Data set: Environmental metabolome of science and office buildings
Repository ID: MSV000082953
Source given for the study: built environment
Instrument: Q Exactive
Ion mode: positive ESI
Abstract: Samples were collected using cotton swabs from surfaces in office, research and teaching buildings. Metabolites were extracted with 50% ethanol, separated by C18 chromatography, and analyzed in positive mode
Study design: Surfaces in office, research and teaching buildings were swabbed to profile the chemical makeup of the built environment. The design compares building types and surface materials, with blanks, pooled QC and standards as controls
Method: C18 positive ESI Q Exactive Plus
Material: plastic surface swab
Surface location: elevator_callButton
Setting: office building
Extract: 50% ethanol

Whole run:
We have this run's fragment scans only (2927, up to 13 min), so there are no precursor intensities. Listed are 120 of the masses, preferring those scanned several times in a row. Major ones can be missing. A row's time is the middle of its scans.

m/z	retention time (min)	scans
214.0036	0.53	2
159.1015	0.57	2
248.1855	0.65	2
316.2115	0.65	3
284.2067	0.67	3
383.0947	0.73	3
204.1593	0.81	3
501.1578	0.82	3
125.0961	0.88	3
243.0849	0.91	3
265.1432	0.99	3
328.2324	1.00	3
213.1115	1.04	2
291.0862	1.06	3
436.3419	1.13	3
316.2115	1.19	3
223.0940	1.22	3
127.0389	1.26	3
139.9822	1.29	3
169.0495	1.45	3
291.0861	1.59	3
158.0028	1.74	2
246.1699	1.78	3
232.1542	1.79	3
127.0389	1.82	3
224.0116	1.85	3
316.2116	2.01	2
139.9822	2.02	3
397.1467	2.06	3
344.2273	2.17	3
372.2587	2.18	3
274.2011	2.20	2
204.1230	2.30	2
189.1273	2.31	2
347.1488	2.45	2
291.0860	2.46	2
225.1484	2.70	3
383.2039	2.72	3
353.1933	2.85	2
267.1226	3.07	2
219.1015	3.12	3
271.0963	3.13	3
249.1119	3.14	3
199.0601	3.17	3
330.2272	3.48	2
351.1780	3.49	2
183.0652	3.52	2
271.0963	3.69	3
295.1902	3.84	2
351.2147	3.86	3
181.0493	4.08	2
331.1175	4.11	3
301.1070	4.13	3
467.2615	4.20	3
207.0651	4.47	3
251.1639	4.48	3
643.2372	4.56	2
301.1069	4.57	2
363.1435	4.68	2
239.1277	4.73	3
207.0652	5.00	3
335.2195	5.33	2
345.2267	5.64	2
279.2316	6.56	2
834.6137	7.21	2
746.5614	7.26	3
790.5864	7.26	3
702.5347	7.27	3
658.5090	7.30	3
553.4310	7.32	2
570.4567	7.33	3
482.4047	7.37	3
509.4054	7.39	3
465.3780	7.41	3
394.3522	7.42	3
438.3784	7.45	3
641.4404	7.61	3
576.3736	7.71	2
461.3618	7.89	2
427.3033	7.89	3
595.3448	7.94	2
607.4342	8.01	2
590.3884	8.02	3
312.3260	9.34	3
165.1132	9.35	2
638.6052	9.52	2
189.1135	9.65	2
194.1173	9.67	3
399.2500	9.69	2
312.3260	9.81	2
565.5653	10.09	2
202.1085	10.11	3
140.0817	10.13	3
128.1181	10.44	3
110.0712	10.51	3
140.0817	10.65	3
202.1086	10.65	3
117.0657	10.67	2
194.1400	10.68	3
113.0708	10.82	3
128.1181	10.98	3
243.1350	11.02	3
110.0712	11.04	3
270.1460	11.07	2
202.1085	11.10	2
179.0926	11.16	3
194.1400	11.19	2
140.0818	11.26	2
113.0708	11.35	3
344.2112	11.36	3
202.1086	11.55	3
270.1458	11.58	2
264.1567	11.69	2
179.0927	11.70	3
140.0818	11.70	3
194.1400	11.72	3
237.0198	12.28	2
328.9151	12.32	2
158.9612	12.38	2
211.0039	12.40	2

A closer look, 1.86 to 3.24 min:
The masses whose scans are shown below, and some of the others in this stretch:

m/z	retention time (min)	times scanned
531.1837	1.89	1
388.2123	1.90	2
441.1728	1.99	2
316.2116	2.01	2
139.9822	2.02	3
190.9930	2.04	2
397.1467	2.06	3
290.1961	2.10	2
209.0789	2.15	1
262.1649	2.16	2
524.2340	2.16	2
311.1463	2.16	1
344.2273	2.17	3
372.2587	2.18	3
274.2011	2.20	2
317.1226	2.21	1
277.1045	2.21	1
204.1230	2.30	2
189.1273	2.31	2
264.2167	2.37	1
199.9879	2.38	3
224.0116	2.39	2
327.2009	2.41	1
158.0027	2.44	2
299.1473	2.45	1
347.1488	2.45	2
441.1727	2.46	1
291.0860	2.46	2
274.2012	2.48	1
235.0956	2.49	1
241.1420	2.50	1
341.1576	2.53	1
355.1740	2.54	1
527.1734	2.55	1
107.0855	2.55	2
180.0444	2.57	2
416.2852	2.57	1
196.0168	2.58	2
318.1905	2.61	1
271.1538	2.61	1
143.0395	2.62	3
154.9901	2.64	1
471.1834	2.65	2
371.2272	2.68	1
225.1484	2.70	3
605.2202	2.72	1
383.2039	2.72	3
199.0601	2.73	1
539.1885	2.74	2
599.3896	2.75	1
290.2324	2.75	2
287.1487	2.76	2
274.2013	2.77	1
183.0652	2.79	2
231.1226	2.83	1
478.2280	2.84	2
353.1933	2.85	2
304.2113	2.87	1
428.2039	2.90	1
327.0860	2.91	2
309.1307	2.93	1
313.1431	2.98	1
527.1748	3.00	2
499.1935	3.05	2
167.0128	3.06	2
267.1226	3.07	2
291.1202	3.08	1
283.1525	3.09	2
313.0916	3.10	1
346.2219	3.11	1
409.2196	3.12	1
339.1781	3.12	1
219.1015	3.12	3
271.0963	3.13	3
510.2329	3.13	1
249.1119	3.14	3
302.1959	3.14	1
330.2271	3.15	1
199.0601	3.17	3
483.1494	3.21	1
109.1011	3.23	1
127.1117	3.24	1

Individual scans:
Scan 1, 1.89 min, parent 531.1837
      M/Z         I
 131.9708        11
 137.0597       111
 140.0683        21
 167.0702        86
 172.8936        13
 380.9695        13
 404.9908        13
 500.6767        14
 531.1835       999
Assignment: Likely formula C25H32O11 ([M+Na]+, ion C25H32NaO11+). Likely class: Diarylheptanoids. Another ion of the same compound would help confirm this.
Fragment ions:
  531.1835 precursor
  167.0702 C9H11O3+
  137.0597 C8H9O2+

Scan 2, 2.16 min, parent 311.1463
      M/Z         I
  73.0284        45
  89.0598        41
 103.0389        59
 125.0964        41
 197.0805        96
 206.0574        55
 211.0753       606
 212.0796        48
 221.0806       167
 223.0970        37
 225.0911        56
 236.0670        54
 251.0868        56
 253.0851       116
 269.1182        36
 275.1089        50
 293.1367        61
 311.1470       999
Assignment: Ion formula probably C14H24NaO6+. Another ion of the same compound would help confirm this.

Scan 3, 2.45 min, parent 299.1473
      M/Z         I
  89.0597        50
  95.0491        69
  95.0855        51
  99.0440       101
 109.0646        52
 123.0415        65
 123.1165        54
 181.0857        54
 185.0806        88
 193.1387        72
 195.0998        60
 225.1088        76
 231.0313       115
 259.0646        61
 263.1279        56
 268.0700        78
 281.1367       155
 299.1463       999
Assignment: Neutral losses: H2O to 281.1367, C6H8O6 to 123.1165. Low-mass fragments fit 123.1165 C9H15+, 109.0646 C7H9O+, 99.0440 C5H7O2+, 95.0855 C7H11+, 95.0491 C6H7O+, 89.0597 C4H9O2+. Commonly read as 89.0597 (polyethylene glycol unit), though other structures fit.

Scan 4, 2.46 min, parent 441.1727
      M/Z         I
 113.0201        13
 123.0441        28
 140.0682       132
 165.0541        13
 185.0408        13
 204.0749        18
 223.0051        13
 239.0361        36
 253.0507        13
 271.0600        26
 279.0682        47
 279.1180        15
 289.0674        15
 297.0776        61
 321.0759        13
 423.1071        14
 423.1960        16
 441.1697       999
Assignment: Low-mass fragments fit 123.0441 C7H7O2+.

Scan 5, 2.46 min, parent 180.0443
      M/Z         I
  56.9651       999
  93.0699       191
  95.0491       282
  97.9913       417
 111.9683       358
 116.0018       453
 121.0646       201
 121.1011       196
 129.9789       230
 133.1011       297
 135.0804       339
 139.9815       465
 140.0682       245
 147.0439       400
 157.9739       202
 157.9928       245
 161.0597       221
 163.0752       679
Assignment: Unassigned.

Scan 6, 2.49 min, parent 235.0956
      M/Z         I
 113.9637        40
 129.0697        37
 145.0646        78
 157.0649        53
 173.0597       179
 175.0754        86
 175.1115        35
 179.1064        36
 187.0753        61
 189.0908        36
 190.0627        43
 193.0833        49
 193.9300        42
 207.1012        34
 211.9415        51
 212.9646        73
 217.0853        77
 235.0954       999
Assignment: Ion formula probably C13H15O4+. A better scan would help confirm this.
Fragment ions:
  235.0954 precursor
  217.0853 C13H13O3+ loss of H2O
  207.1012 C12H15O3+ loss of CO
  190.0627 C11H10O3+•
  189.0908 C12H13O2+ loss of CH2O2
  187.0753 C12H11O2+ loss of CH4O2
  179.1064 C11H15O2+ loss of C2O2
  175.0754 C11H11O2+ loss of C2H4O2
  173.0597 C11H9O2+ loss of C2H6O2
  157.0649 C11H9O+ loss of C2H6O3
  145.0646 C10H9O+ loss of C3H6O3
  129.0697 C10H9+ loss of C3H6O4

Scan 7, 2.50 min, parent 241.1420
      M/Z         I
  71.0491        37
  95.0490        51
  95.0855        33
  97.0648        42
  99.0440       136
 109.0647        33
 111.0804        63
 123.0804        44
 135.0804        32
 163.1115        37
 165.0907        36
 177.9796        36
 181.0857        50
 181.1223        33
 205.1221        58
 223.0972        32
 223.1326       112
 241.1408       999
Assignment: Neutral losses: H2O to 223.1326. Low-mass fragments fit 163.1115 C11H15O+, 135.0804 C9H11O+, 123.0804 C8H11O+, 111.0804 C7H11O+, 109.0647 C7H9O+, 99.0440 C5H7O2+, 97.0648 C6H9O+, 95.0855 C7H11+, 95.0490 C6H7O+, 71.0491 C4H7O+.

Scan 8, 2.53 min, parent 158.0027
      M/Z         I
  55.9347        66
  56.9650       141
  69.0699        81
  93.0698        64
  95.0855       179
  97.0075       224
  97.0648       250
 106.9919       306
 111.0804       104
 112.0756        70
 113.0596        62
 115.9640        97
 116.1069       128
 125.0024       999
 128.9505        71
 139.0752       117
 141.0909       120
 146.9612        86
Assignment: Unassigned.

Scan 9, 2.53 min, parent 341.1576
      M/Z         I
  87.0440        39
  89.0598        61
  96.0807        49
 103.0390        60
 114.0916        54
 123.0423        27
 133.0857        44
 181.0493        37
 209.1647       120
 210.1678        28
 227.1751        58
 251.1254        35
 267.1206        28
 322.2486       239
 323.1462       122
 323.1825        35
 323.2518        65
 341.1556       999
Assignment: Neutral losses: H2O to 323.1462. Low-mass fragments fit 133.0857 C6H13O3+, 114.0916 C6H12NO+, 103.0390 C4H7O3+, 96.0807 C6H10N+, 89.0598 C4H9O2+, 87.0440 C4H7O2+. Commonly read as 133.0857 (polyethylene glycol unit), 89.0598 (polyethylene glycol unit), though other structures fit.

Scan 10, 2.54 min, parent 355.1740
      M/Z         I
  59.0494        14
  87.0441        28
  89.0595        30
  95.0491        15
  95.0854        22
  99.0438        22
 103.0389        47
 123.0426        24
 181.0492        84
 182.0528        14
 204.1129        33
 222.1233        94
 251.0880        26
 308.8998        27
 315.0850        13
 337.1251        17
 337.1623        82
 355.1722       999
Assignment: Neutral losses: H2O to 337.1623. Low-mass fragments fit 103.0389 C4H7O3+, 99.0438 C5H7O2+, 95.0854 C7H11+, 95.0491 C6H7O+, 89.0595 C4H9O2+, 87.0441 C4H7O2+, 59.0494 C3H7O+. Commonly read as 89.0595 (polyethylene glycol unit), though other structures fit.

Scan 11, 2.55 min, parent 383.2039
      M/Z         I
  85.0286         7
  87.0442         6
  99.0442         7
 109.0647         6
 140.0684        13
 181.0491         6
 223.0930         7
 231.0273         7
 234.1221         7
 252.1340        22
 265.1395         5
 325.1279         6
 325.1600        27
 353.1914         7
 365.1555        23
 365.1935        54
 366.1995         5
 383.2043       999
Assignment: Likely formula C18H32O7 ([M+Na]+, ion C18H32NaO7+).
Fragment ions:
  383.2043 precursor
  365.1935 C18H30NaO6+ loss of H2O
  223.0930 C10H16NaO4+ loss of C8H16O3
  181.0491 C9H9O4+
  109.0647 C7H9O+
  99.0442 C5H7O2+
  87.0442 C4H7O2+
  85.0286 C4H5O2+

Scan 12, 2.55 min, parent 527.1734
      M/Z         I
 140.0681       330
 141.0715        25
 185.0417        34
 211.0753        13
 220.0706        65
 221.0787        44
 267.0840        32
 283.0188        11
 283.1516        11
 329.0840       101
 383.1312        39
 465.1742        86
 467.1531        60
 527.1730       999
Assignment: Likely formula C22H32O13 ([M+Na]+, ion C22H32NaO13+). Likely class: Saccharolipids.
Chance of each structure for C22H32O13 [M+Na]+:
  COc1cc(CC(O)CO)ccc1OC1OC(COC(=O)CC(C)(O)CC(=O)O)C(O)C(O)C1O (in silico), p=0.16
  something else, p=0.84
Fragment ions:
  527.1730 precursor
  467.1531 C20H28NaO11+ loss of C2H4O2
  465.1742 C21H30NaO10+ loss of CH2O3
  383.1312 C16H24NaO9+ loss of C6H8O4
  329.0840 C12H18NaO9+ loss of C10H14O4
  267.0840 C11H16NaO6+
  221.0787 C10H14NaO4+
  220.0706 C10H13NaO4+•
  185.0417 C6H10NaO5+

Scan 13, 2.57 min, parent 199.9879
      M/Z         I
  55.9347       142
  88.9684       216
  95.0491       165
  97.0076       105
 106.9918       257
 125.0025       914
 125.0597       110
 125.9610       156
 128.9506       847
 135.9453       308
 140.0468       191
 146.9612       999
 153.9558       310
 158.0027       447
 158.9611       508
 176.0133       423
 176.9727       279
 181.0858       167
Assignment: Probably not a sample metabolite as such: iron adduct ion, FeC5H8N2O3+.

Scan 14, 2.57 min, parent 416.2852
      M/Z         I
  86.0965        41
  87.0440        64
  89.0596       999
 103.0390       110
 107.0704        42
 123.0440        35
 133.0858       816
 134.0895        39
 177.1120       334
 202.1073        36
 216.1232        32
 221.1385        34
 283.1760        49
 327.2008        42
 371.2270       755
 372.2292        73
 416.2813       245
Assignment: Likely formula C18H38O9 ([M+NH4]+, ion C18H42NO9+).
Chance of each structure for C18H38O9 [M+NH4]+:
  3,6,9,12,15,18,21,24-octaoxahexacosan-1-ol, CCOCCOCCOCCOCCOCCOCCOCCOCCO, p=0.41
  something else, p=0.59
Fragment ions:
  416.2813 precursor
  371.2270 C16H35O9+ loss of C2H7N
  327.2008 C14H31O8+ loss of C4H11NO
  177.1120 C8H17O4+
  133.0858 C6H13O3+
  107.0704 C4H11O3+
  103.0390 C4H7O3+
  89.0596 C4H9O2+
  87.0440 C4H7O2+

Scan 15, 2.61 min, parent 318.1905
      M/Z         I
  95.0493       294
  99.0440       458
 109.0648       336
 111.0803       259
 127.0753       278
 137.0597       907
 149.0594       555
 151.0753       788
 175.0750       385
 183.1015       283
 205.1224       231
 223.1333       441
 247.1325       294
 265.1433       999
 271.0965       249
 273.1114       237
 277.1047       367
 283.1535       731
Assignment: Likely formula C15H24O6 ([M+NH4]+, ion C15H28NO6+).
Fragment ions:
  283.1535 C15H23O5+ loss of H2O + NH3
  265.1433 C15H21O4+ loss of 2 H2O + NH3
  247.1325 C15H19O3+
  223.1333 C13H19O3+
  205.1224 C13H17O2+
  183.1015 C10H15O3+ loss of C5H13NO3
  151.0753 C9H11O2+
  149.0594 C9H9O2+
  137.0597 C8H9O2+
  127.0753 C7H11O2+ loss of C8H17NO4
  111.0803 C7H11O+
  109.0648 C7H9O+
  99.0440 C5H7O2+
  95.0493 C6H7O+

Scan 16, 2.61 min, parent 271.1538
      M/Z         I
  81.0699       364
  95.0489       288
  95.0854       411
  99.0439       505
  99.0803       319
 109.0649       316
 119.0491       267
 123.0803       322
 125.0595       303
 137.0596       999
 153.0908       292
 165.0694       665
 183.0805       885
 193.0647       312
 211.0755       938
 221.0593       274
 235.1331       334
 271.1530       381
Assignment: Likely formula C14H22O5 ([M+H]+, ion C14H23O5+).
Fragment ions:
  271.1530 precursor
  235.1331 C14H19O3+ loss of 2 H2O
  183.0805 C13H11O+
  153.0908 C9H13O2+ loss of C5H10O3
  137.0596 C8H9O2+ loss of C6H14O3
  125.0595 C7H9O2+ loss of C7H14O3
  123.0803 C8H11O+ loss of C6H12O4
  119.0491 C8H7O+
  109.0649 C7H9O+ loss of C7H14O4
  99.0803 C6H11O+ loss of C8H12O4
  99.0439 C5H7O2+ loss of C9H16O3
  95.0854 C7H11+ loss of C7H12O5
  95.0489 C6H7O+ loss of C8H16O4
  81.0699 C6H9+ loss of C8H14O5

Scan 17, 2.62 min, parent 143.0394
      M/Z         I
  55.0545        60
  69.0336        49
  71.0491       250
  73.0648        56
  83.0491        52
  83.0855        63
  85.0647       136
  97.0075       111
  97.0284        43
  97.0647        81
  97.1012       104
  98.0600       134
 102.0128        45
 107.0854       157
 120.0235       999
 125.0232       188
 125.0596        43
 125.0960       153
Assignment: Low-mass fragments fit 98.0600 C5H8NO+, 97.0647 C6H9O+, 83.0491 C5H7O+, 71.0491 C4H7O+.

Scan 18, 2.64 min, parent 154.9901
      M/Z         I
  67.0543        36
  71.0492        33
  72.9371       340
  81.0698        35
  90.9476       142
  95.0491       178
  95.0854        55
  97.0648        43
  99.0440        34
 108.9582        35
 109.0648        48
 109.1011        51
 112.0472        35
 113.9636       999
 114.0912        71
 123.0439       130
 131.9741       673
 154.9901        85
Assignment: Probably not a sample metabolite as such: iron adduct ion, FeC4H7N2O+.

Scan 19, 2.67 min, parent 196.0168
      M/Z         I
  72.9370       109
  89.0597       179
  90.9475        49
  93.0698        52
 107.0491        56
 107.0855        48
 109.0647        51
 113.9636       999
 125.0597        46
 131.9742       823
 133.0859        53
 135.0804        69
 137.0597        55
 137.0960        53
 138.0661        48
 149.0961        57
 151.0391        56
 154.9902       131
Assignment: Probably not a sample metabolite as such: iron adduct ion, FeC6H10N3O+.

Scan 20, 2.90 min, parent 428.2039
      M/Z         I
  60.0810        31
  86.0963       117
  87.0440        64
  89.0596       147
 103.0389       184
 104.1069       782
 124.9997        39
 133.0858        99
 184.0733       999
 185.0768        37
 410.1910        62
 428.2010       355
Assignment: Lipid LPC 9:1;O2 (C17H34NO9P, [M+H]+); chains and positions are not fixed.
Fragment ions:
  428.2010 precursor
  184.0733 C5H15NO4P+
  133.0858 C6H13O3+
  104.1069 C5H14NO+
  103.0389 C4H7O3+
  89.0596 C4H9O2+
  87.0440 C4H7O2+
  86.0963 C5H12N+

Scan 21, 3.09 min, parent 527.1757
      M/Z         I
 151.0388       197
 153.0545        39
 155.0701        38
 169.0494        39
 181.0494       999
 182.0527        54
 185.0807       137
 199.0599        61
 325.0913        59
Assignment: Likely formula C24H30O13 ([M+H]+, ion C24H31O13+). Likely class: Tannins.
Fragment ions:
  325.0913 C15H17O8+
  199.0599 C9H11O5+
  185.0807 C9H13O4+
  181.0494 C9H9O4+
  151.0388 C8H7O3+

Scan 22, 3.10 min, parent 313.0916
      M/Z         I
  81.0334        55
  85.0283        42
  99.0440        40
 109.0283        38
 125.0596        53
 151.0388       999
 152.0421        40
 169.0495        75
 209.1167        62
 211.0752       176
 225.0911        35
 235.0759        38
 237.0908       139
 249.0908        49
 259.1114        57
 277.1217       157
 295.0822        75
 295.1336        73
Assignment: Ion formula probably C14H17O8+.
Fragment ions:
  169.0495 C8H9O4+ loss of C6H8O4
  151.0388 C8H7O3+ loss of C6H10O5
  125.0596 C7H9O2+ loss of C7H8O6
  99.0440 C5H7O2+
  85.0283 C4H5O2+
  81.0334 C5H5O+

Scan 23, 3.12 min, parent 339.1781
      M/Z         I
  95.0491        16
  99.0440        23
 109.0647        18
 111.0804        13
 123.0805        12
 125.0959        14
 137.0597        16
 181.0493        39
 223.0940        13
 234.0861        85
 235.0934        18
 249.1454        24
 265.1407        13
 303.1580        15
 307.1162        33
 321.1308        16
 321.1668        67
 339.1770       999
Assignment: Ion formula probably C16H28NaO6+. A better scan would help confirm this.
Fragment ions:
  339.1770 precursor
  321.1668 C16H26NaO5+ loss of H2O
  265.1407 C13H22NaO4+ loss of C3H6O2
  249.1454 C13H22NaO3+ loss of C3H6O3
  235.0934 C11H16NaO4+ loss of C5H12O2
  223.0940 C10H16NaO4+ loss of C6H12O2
  181.0493 C9H9O4+
  137.0597 C8H9O2+
  123.0805 C8H11O+
  111.0804 C7H11O+
  109.0647 C7H9O+
  99.0440 C5H7O2+
  95.0491 C6H7O+

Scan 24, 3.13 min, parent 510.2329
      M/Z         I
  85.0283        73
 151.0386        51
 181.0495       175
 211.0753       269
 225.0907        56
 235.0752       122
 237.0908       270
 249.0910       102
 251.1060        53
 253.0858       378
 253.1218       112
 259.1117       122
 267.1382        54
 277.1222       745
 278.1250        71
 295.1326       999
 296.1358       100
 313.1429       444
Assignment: Likely formula C25H32O10 ([M+NH4]+, ion C25H36NO10+).
Fragment ions:
  313.1429 C19H21O4+ loss of C6H15NO6
  277.1222 C19H17O2+
  267.1382 C18H19O2+
  259.1117 C19H15O+
  253.1218 C17H17O2+
  253.0858 C16H13O3+
  251.1060 C17H15O2+
  249.0910 C17H13O2+
  237.0908 C16H13O2+
  235.0752 C16H11O2+
  225.0907 C15H13O2+
  211.0753 C14H11O2+
  181.0495 C9H9O4+
  151.0386 C8H7O3+
  85.0283 C4H5O2+

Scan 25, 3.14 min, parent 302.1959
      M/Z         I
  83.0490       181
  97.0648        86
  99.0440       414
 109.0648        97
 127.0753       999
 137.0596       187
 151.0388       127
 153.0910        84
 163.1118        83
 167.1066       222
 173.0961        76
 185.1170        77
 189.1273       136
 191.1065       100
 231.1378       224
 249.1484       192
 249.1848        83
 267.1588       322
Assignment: Likely formula C15H24O5 ([M+NH4]+, ion C15H28NO5+).
Fragment ions:
  267.1588 C15H23O4+ loss of H2O + NH3
  249.1484 C15H21O3+ loss of 2 H2O + NH3
  231.1378 C15H19O2+
  191.1065 C12H15O2+
  189.1273 C13H17O+
  185.1170 C10H17O3+ loss of C5H11NO2
  173.0961 C12H13O+
  167.1066 C10H15O2+ loss of C5H13NO3
  163.1118 C11H15O+
  153.0910 C9H13O2+ loss of C6H15NO3
  151.0388 C8H7O3+
  137.0596 C8H9O2+
  127.0753 C7H11O2+ loss of C8H17NO3
  109.0648 C7H9O+ loss of C8H19NO4
  99.0440 C5H7O2+
  97.0648 C6H9O+
  83.0490 C5H7O+

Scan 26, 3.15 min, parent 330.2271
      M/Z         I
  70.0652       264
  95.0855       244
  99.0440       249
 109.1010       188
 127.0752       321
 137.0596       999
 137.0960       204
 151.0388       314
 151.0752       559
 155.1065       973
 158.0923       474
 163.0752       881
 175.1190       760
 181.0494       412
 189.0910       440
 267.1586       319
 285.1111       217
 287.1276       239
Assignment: Ion formula probably C17H32NO5+.
Fragment ions:
  267.1586 C15H23O4+
  181.0494 C9H9O4+
  163.0752 C10H11O2+
  155.1065 C9H15O2+ loss of C8H17NO3
  151.0752 C9H11O2+
  151.0388 C8H7O3+
  137.0960 C9H13O+ loss of C8H19NO4
  137.0596 C8H9O2+
  127.0752 C7H11O2+
  109.1010 C8H13+
  99.0440 C5H7O2+
  95.0855 C7H11+

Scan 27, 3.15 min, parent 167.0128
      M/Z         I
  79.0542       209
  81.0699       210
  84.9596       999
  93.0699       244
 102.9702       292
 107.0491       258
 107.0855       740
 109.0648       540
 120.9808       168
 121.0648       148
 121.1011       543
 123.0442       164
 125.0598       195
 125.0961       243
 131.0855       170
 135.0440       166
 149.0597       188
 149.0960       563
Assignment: Likely inorganic or metal-containing ion. A better scan would help confirm this.

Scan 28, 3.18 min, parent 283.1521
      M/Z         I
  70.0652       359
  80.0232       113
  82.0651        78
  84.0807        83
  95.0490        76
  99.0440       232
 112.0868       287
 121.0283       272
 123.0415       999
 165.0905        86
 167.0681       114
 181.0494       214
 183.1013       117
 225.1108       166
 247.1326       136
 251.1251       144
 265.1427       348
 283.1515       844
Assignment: Neutral losses: H2O to 265.1427, CH4O to 251.1251. Low-mass fragments fit 112.0868 C5H10N3+, 99.0440 C5H7O2+, 95.0490 C6H7O+, 84.0807 C5H10N+, 82.0651 C5H8N+, 70.0652 C4H8N+. Commonly read as 70.0652 (proline immonium), though other structures fit.

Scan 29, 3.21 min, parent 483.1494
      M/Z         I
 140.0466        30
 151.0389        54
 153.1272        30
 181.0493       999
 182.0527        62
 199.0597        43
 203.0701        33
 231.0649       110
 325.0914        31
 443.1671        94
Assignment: [M+H]+ of C22H26O12; a weak lead is COc1cc(OC2OC(COC(=O)c3cc(OC)c(O)c(OC)c3)C(O)C(O)C2O)ccc1O or something close to it. Likely class: Tannins.
Chance of each structure for C22H26O12 [M+H]+:
  COc1cc(OC2OC(COC(=O)c3cc(OC)c(O)c(OC)c3)C(O)C(O)C2O)ccc1O, p=0.16
  4-Hydroxy-2-methoxyphenol 1-O-(6-O-syringoyl)glucoside, COc1cc(O)ccc1OC1OC(COC(=O)c2cc(OC)c(O)c(OC)c2)C(O)C(O)C1O, p=0.04
  something else, p=0.80
Fragment ions:
  231.0649 C13H11O4+
  199.0597 C9H11O5+
  181.0493 C9H9O4+
  151.0389 C8H7O3+

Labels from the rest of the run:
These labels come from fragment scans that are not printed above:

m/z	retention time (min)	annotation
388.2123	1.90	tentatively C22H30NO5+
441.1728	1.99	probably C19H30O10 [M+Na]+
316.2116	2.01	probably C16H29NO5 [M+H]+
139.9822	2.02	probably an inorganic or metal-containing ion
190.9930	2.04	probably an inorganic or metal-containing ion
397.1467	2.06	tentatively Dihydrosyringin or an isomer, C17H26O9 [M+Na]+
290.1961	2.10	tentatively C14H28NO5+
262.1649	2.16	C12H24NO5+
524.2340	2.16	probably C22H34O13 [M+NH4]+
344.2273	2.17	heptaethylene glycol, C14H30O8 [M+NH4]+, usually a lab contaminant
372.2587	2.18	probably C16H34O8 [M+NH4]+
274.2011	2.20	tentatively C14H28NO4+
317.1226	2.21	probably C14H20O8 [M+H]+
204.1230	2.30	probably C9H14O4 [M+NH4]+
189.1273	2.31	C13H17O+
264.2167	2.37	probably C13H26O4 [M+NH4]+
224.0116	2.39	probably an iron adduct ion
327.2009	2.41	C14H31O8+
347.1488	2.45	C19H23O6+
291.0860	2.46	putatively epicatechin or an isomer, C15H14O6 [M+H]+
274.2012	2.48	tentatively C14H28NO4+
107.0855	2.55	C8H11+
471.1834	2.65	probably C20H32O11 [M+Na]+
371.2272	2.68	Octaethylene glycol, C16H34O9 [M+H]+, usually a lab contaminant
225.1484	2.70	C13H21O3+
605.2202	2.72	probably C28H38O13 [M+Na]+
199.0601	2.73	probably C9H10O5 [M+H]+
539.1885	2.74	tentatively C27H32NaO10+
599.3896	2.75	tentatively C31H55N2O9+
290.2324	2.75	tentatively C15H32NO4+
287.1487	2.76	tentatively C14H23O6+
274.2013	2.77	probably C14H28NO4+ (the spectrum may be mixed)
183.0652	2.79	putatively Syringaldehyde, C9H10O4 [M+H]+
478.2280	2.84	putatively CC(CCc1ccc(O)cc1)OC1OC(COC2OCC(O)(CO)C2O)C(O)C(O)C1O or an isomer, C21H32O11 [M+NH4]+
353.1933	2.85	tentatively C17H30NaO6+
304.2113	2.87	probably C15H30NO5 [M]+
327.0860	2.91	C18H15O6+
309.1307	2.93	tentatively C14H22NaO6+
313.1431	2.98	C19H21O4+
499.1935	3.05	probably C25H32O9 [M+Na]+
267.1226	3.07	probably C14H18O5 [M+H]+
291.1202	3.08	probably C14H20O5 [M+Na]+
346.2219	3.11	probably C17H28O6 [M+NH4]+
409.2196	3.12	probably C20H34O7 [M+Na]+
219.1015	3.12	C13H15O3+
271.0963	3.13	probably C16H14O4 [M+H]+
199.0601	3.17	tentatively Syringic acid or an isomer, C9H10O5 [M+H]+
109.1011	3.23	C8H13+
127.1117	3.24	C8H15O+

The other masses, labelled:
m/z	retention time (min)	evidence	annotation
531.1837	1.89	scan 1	probably C25H32O11 [M+Na]+
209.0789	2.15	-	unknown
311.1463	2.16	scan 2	tentatively C14H24NaO6+
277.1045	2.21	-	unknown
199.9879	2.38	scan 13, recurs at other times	probably an iron adduct ion (perhaps background, or a peak's tail)
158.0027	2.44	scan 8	unknown
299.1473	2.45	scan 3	unknown
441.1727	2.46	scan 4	unknown
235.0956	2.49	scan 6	tentatively C13H15O4+
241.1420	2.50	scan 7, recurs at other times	unknown (perhaps background, or a peak's tail)
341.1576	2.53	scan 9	unknown
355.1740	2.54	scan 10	unknown
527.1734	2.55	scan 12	probably C22H32O13 [M+Na]+
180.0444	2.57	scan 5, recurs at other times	unknown (perhaps background, or a peak's tail)
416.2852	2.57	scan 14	probably C18H38O9 [M+NH4]+
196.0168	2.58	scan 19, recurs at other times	probably an iron adduct ion (perhaps background, or a peak's tail)
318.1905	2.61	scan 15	probably C15H24O6 [M+NH4]+
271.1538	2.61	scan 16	probably C14H22O5 [M+H]+
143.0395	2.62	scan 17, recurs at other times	unknown (perhaps background, or a peak's tail)
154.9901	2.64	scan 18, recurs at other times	probably an iron adduct ion (perhaps background, or a peak's tail)
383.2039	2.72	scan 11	probably C18H32O7 [M+Na]+
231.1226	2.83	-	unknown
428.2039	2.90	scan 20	LPC 9:1;O2, C17H34NO9P [M+H]+
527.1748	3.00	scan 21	probably C24H30O13 [M+H]+
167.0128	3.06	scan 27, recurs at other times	probably an inorganic or metal-containing ion (perhaps background, or a peak's tail)
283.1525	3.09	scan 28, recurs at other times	unknown (perhaps background, or a peak's tail)
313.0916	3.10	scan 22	tentatively C14H17O8+
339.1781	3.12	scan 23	tentatively C16H28NaO6+
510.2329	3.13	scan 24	probably C25H32O10 [M+NH4]+
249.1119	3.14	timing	probably [M+H-H2O]+ of the molecule that gives 267.1226 (C14H18O5)
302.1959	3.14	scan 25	probably C15H24O5 [M+NH4]+
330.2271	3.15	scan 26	tentatively C17H32NO5+
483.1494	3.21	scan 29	tentatively COc1cc(OC2OC(COC(=O)c3cc(OC)c(O)c(OC)c3)C(O)C(O)C2O)ccc1O or an isomer, C22H26O12 [M+H]+

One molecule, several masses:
- At 3.07 min, 2 masses probably come from one molecule, C14H18O5: 267.1226 [M+H]+ and 249.1119 [M+H-H2O]+.